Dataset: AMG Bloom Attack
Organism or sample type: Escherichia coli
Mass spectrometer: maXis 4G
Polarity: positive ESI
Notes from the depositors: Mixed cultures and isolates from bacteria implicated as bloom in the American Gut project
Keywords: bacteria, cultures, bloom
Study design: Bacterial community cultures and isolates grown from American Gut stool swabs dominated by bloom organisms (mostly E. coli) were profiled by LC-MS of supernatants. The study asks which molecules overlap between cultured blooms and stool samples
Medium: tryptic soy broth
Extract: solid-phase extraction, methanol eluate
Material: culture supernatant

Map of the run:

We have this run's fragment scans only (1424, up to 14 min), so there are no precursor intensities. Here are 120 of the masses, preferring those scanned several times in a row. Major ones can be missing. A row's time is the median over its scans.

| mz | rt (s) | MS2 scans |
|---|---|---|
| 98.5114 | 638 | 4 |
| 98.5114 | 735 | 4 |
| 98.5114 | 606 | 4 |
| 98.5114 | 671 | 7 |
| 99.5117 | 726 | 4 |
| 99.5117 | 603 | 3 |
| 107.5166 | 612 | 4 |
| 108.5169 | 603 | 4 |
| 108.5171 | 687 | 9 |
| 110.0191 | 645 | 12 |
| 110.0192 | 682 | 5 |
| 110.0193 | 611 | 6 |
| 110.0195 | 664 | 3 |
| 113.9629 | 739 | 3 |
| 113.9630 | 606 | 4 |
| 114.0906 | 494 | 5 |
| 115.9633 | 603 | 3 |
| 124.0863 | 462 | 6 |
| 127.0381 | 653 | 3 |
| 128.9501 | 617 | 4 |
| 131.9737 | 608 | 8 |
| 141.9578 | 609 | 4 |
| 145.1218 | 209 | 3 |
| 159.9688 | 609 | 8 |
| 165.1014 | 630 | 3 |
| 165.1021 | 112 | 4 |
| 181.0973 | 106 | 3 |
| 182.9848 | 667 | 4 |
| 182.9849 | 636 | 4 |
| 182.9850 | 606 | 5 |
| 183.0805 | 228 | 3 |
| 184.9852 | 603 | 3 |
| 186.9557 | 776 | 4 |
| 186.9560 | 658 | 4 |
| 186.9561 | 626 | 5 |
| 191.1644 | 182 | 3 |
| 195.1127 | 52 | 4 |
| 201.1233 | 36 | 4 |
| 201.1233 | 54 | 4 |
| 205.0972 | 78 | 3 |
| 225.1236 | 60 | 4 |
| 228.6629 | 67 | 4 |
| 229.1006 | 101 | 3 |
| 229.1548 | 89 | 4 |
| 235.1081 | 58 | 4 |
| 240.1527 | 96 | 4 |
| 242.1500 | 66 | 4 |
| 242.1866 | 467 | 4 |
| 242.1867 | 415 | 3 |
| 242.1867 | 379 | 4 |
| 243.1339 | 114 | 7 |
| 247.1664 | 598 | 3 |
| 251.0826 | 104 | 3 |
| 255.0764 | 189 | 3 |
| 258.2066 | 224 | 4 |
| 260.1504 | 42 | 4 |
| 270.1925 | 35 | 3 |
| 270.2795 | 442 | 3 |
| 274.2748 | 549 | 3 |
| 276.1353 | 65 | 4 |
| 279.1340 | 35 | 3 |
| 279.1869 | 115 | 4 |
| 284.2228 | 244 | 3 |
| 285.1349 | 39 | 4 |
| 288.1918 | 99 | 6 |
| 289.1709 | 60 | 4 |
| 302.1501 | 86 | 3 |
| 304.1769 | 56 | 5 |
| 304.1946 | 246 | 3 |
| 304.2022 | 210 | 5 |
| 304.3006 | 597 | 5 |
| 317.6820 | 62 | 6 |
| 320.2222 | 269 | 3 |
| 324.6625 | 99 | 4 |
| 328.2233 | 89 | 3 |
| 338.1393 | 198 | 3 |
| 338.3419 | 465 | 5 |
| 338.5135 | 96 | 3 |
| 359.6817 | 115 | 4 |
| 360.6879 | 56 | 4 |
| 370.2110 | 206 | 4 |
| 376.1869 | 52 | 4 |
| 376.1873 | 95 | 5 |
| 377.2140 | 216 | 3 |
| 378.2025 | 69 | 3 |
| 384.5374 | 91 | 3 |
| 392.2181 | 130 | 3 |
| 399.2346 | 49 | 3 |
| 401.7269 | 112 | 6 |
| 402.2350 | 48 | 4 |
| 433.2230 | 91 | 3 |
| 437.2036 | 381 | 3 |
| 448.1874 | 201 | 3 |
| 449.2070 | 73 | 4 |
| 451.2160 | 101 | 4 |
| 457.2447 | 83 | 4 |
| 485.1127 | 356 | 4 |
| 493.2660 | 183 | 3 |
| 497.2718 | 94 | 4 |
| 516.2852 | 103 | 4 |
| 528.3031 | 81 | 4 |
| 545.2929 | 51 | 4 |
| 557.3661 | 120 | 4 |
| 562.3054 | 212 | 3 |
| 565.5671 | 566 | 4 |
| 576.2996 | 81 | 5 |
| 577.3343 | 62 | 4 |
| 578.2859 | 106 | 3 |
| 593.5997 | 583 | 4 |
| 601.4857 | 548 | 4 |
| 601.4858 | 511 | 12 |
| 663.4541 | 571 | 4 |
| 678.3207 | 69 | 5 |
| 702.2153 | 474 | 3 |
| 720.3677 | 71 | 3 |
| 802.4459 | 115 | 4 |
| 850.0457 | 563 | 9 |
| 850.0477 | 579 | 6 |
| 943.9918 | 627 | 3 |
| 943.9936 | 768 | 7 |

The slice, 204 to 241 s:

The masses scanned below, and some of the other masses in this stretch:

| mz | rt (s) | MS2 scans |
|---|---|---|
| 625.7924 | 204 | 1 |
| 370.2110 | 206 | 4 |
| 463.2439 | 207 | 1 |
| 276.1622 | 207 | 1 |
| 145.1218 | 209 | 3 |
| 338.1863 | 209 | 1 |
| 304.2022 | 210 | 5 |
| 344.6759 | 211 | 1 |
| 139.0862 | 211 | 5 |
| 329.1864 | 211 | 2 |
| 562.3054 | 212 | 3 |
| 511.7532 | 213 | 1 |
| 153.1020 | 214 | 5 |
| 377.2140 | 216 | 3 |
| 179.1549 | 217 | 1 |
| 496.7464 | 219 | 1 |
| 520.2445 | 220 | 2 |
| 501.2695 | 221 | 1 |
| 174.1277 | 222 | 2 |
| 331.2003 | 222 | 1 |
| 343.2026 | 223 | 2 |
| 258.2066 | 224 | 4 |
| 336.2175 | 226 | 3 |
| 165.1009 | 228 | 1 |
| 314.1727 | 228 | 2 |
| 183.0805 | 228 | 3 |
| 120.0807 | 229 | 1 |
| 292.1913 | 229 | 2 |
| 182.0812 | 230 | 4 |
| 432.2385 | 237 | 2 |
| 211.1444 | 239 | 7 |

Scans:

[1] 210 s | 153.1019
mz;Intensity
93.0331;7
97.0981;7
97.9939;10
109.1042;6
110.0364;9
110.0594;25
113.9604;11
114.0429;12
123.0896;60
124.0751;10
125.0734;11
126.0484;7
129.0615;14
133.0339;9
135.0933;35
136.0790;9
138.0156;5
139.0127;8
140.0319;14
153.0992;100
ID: Mass differences fit CH2O to 123.0896. By mass alone: 124.0751 C7H10NO+, 93.0331 C6H5O+.

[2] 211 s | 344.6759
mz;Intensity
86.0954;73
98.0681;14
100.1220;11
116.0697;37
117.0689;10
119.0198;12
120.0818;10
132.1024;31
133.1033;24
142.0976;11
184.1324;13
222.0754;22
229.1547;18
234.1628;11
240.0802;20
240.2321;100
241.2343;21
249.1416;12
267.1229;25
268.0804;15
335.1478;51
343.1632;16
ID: By mass alone: 117.0689 C9H9+, 116.0697 C5H10NO2+, 86.0954 C5H12N+. Often a marker: 86.0954 (leucine or isoleucine immonium); isomers are possible.

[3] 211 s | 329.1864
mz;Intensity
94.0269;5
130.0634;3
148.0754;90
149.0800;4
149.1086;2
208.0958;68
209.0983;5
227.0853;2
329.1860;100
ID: Likely formula C19H24N2O3 ([M+H]+, ion C19H25N2O3+). This scan alone may not settle the call.
Peak formulas, by exact mass:
329.1860 = C19H25N2O3+ (precursor)
208.0958 = C11H14NO3+
148.0754 = C9H10NO+

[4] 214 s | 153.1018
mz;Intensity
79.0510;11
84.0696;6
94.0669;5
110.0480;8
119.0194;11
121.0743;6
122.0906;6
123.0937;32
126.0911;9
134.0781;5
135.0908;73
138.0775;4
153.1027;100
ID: The ion is C8H13N2O+. This scan alone may not settle the call.
Candidates for C8H12N2O [M+H]+, with the chance of each:
2-(3,6-dimethylpyrazin-2-yl)ethanol, Cc1cnc(C)c(CCO)n1: 0.11
Cc1cnc(CCO)c(C)n1 (in silico): 0.04
not listed: 0.85
Peak formulas, by exact mass:
153.1027 = C8H13N2O+ (precursor)
135.0908 = C8H11N2+ (H2O lost)
126.0911 = C7H12NO+ (HCN lost)

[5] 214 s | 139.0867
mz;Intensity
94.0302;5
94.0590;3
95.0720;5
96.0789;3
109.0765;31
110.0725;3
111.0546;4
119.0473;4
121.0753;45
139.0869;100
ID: Likely formula C7H10N2O ([M+H]+, ion C7H11N2O+). This scan alone may not settle the call.
Peak formulas, by exact mass:
139.0869 = C7H11N2O+ (precursor)
121.0753 = C7H9N2+ (H2O lost)
111.0546 = C5H7N2O+ (C2H4 lost)
109.0765 = C6H9N2+ (CH2O lost)

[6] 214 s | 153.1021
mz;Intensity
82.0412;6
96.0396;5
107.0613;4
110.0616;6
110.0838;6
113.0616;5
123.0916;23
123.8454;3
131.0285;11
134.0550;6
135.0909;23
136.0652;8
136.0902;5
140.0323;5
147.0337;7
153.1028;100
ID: Likely formula C8H12N2O ([M+H]+, ion C8H13N2O+).

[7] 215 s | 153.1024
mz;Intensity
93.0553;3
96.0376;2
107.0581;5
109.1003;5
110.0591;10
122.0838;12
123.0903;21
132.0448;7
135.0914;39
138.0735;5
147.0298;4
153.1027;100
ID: Likely formula C8H12N2O ([M+H]+, ion C8H13N2O+). This scan alone may not settle the call.
Peak formulas, by exact mass:
153.1027 = C8H13N2O+ (precursor)
135.0914 = C8H11N2+ (H2O lost)
123.0903 = C7H11N2+ (CH2O lost)
122.0838 = C7H10N2+•
110.0591 = C6H8NO+ (C2H5N lost)

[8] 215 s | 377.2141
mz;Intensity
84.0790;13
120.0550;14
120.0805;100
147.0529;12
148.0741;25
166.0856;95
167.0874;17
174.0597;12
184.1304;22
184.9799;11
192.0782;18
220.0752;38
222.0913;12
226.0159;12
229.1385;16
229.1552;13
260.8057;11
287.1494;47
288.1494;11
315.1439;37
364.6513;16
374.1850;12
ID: By mass alone: 120.0805 C8H10N+, 120.0550 C6H6N3+. Often a marker: 120.0805 (phenylalanine immonium); isomers are possible.

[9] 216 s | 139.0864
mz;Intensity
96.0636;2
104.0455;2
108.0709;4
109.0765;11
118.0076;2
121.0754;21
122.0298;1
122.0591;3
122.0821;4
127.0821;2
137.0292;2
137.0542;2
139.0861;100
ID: Likely formula C7H10N2O ([M+H]+, ion C7H11N2O+). This scan alone may not settle the call.
Peak formulas, by exact mass:
139.0861 = C7H11N2O+ (precursor)
122.0591 = C7H8NO+ (NH3 lost)
121.0754 = C7H9N2+ (H2O lost)
109.0765 = C6H9N2+ (CH2O lost)

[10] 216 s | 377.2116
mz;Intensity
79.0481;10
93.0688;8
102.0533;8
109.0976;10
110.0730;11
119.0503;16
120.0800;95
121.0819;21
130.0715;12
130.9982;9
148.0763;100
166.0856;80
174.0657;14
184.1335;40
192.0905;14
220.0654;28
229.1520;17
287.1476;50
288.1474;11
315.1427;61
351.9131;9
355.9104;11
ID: By mass alone: 120.0800 C8H10N+, 93.0688 C7H9+. Often a marker: 120.0800 (phenylalanine immonium); isomers are possible.

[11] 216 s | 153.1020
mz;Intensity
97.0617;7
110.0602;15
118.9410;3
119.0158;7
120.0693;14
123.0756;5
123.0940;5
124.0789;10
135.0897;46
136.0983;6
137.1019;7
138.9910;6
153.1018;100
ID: The ion is C8H13N2O+. This scan alone may not settle the call.

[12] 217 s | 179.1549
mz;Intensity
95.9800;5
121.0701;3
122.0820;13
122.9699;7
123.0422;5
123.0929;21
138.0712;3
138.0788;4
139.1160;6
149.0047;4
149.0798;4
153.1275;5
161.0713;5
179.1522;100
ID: The ion is C11H19N2+. This scan alone may not settle the call.

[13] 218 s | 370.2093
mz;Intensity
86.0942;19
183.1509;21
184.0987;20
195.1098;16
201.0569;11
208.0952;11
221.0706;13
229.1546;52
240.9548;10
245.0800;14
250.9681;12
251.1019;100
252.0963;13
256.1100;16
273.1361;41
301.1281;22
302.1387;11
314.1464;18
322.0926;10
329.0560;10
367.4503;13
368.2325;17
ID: Mass differences fit C4H8 to 314.1464.

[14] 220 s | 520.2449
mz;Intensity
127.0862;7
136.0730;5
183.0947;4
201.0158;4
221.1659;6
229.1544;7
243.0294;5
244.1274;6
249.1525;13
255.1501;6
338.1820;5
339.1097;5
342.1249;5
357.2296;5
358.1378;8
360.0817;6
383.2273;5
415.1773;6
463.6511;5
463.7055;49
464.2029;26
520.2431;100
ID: By mass alone: 127.0862 C6H11N2O+.

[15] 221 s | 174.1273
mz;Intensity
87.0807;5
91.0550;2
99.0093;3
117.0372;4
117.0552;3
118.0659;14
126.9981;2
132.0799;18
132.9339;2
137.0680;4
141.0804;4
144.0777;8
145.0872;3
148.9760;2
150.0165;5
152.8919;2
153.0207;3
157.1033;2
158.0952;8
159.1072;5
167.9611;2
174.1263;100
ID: Likely formula C12H15N ([M+H]+, ion C12H16N+).

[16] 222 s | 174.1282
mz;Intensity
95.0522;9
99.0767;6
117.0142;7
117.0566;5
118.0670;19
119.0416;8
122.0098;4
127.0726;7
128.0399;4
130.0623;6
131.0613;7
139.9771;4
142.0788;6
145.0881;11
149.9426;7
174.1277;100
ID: Best ion formula, uncertain: C12H16N+.

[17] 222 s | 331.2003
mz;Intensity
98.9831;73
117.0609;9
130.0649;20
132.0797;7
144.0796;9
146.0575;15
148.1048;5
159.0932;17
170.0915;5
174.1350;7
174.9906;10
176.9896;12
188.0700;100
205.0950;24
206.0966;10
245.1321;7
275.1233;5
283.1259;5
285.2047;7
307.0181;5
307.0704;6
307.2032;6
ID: The ion is C19H27N2O3+. This scan alone may not settle the call. Some main peaks are unassigned, so the spectrum may be mixed.

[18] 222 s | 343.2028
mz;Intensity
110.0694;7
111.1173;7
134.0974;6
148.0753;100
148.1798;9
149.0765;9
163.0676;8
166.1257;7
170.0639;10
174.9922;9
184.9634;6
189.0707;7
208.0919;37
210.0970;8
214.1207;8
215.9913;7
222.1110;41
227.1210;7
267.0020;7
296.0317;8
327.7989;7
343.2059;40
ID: Likely formula C20H26N2O3 ([M+H]+, ion C20H27N2O3+). This scan alone may not settle the call.
Peak formulas, by exact mass:
222.1110 = C12H16NO3+
214.1207 = C14H16NO+
148.0753 = C9H10NO+
111.1173 = C8H15+

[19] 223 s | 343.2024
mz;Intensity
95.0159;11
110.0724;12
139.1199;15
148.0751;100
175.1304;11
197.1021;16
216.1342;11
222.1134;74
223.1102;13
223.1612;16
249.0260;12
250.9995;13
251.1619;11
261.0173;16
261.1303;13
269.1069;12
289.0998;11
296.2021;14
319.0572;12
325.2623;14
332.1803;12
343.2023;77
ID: Ranked ion formulas (unconfirmed): C20H27N2O3+ 0.15.

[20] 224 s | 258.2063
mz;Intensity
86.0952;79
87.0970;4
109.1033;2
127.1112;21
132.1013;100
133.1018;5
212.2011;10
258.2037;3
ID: Likely formula C14H27NO3 ([M+H]+, ion C14H28NO3+). This scan alone may not settle the call.
Peak formulas, by exact mass:
258.2037 = C14H28NO3+ (precursor)
132.1013 = C6H14NO2+
127.1112 = C8H15O+
86.0952 = C5H12N+

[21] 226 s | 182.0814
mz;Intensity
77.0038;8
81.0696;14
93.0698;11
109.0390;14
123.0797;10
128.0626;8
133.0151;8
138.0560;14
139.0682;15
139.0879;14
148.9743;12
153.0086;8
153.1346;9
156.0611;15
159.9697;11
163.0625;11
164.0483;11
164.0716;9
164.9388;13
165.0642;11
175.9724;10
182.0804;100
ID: Best ion formula, uncertain: C9H12NO3+. Possibly formed in the source.

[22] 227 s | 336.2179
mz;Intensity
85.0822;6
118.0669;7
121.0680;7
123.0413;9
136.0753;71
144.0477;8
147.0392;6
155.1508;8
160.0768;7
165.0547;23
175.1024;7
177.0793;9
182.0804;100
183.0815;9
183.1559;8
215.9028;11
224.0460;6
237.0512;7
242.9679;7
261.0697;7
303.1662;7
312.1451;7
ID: Likely C10:0 N-Acyl Tyrosine, CCCCCCCCCC(=O)NC(Cc1ccc(O)cc1)C(=O)O or a close isomer (C19H29NO4, [M+H]+). Likely class: Carboxylic acids and derivatives.
Candidates for C19H29NO4 [M+H]+, with the chance of each:
C10:0 N-Acyl Tyrosine, CCCCCCCCCC(=O)NC(Cc1ccc(O)cc1)C(=O)O: 0.41
not listed: 0.59
Peak formulas, by exact mass:
182.0804 = C9H12NO3+
165.0547 = C9H9O3+
136.0753 = C8H10NO+

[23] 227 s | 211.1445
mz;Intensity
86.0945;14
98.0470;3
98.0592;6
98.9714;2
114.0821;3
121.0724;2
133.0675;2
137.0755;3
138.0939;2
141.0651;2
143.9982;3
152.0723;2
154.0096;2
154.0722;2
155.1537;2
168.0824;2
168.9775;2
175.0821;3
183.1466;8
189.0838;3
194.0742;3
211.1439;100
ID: Likely formula C11H18N2O2 ([M+H]+, ion C11H19N2O2+).

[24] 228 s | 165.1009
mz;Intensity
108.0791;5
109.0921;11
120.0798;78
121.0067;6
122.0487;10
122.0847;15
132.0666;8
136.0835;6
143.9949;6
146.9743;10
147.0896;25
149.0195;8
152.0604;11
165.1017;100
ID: Mass differences fit H2O to 147.0896, CH3NO to 120.0798. By mass alone: 120.0798 C8H10N+. Often a marker: 120.0798 (phenylalanine immonium); isomers are possible.

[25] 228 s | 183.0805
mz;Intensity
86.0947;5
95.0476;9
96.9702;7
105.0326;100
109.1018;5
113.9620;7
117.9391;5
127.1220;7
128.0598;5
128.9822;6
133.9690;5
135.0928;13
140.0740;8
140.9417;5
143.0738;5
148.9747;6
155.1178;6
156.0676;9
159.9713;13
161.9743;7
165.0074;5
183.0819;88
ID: Mass differences fit C6H6 to 105.0326. Ranked ion formulas (unconfirmed): C13H11O+ 0.40.

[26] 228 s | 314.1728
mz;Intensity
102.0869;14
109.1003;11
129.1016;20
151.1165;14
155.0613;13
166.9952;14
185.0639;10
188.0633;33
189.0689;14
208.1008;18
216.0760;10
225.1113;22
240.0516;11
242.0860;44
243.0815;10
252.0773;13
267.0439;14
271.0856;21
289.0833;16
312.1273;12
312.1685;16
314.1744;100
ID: By mass alone: 129.1016 C6H13N2O+, 109.1003 C8H13+.

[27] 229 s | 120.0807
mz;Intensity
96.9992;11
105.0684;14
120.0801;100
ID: The ion is C8H10N+. Possibly formed in the source.

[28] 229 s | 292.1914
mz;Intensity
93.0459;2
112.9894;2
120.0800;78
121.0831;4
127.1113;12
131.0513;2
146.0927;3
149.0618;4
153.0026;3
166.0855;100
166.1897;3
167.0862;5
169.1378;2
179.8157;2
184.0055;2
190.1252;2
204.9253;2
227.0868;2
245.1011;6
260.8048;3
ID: Likely formula C17H25NO3 ([M+H]+, ion C17H26NO3+). This scan alone may not settle the call.
Candidates for C17H25NO3 [M+H]+, with the chance of each:
Phe-C8:0, CCCCCCCC(=O)NC(Cc1ccccc1)C(=O)O: 0.19
CC(C)CCCCC(=O)NC(Cc1ccccc1)C(=O)O (in silico): 0.03
not listed: 0.78
Peak formulas, by exact mass:
166.0855 = C9H12NO2+
127.1113 = C8H15O+
120.0800 = C8H10N+

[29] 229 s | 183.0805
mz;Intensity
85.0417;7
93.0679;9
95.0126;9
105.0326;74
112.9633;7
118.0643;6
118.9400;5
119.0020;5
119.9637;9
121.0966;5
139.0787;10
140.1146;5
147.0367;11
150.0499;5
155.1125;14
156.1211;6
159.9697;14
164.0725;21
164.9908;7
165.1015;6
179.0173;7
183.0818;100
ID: Mass differences fit C6H6 to 105.0326. By mass alone: 121.0966 C4H13N2O2+. Ranked ion formulas (unconfirmed): C13H11O+ 0.14.

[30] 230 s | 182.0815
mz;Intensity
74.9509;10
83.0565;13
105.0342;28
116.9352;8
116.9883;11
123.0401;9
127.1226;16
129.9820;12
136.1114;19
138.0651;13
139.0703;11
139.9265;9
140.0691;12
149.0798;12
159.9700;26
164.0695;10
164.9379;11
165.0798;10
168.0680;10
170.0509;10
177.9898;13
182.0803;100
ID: Best ion formula, uncertain: C9H12NO3+. Possibly formed in the source.

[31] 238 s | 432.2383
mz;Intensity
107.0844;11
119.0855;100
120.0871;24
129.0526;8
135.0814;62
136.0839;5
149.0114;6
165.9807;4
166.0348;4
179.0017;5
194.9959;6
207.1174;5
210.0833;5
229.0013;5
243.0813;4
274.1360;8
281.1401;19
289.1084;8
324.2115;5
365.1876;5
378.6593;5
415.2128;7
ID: Best ion formula, uncertain: C23H31N5NaO2+.
Peak formulas, by exact mass:
281.1401 = C18H19NO2+•
166.0348 = C5H4N5O2+
119.0855 = C9H11+
107.0844 = C8H11+

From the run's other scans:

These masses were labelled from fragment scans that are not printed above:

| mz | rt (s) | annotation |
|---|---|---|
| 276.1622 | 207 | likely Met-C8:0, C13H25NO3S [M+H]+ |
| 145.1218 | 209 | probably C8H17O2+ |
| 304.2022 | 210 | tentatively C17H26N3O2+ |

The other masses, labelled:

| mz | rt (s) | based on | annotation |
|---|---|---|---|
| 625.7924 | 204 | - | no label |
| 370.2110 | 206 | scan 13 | no label |
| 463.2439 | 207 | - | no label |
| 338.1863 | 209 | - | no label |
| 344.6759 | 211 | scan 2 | no label |
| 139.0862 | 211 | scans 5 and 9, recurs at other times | probably C7H10N2O [M+H]+ (perhaps background, or a peak's tail) |
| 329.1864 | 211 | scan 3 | probably C19H24N2O3 [M+H]+ |
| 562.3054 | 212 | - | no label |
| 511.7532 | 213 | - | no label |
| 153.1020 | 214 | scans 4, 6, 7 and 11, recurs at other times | probably C8H12N2O [M+H]+ (perhaps background, or a peak's tail) |
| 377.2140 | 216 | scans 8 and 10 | no label |
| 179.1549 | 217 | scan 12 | probably C11H19N2+ |
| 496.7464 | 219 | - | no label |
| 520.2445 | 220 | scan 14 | no label |
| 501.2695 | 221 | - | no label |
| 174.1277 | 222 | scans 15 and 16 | probably C12H15N [M+H]+ |
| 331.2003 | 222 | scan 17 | probably C19H27N2O3+ (the spectrum may be mixed) |
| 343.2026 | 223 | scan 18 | probably C20H26N2O3 [M+H]+ |
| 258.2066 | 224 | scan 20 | probably C14H27NO3 [M+H]+ |
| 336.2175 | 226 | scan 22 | likely C10:0 N-Acyl Tyrosine or an isomer, C19H29NO4 [M+H]+ |
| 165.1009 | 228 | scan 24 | no label |
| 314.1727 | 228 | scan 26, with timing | probably [M+Na]+ of the molecule that gives 292.1913 (C17H25NO3) |
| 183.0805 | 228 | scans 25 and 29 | no label |
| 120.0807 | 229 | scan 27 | probably C8H10N+ |
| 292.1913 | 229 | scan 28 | probably C17H25NO3 [M+H]+ |
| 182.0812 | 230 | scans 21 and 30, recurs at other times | tentatively C9H12NO3+ (perhaps background, or a peak's tail) |
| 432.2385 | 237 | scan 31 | tentatively C23H31N5NaO2+ |
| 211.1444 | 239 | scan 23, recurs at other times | probably C11H18N2O2 [M+H]+ (perhaps background, or a peak's tail) |

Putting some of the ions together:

- At 229 s, 2 masses probably come from one molecule, C17H25NO3: 292.1913 [M+H]+ and 314.1727 [M+Na]+.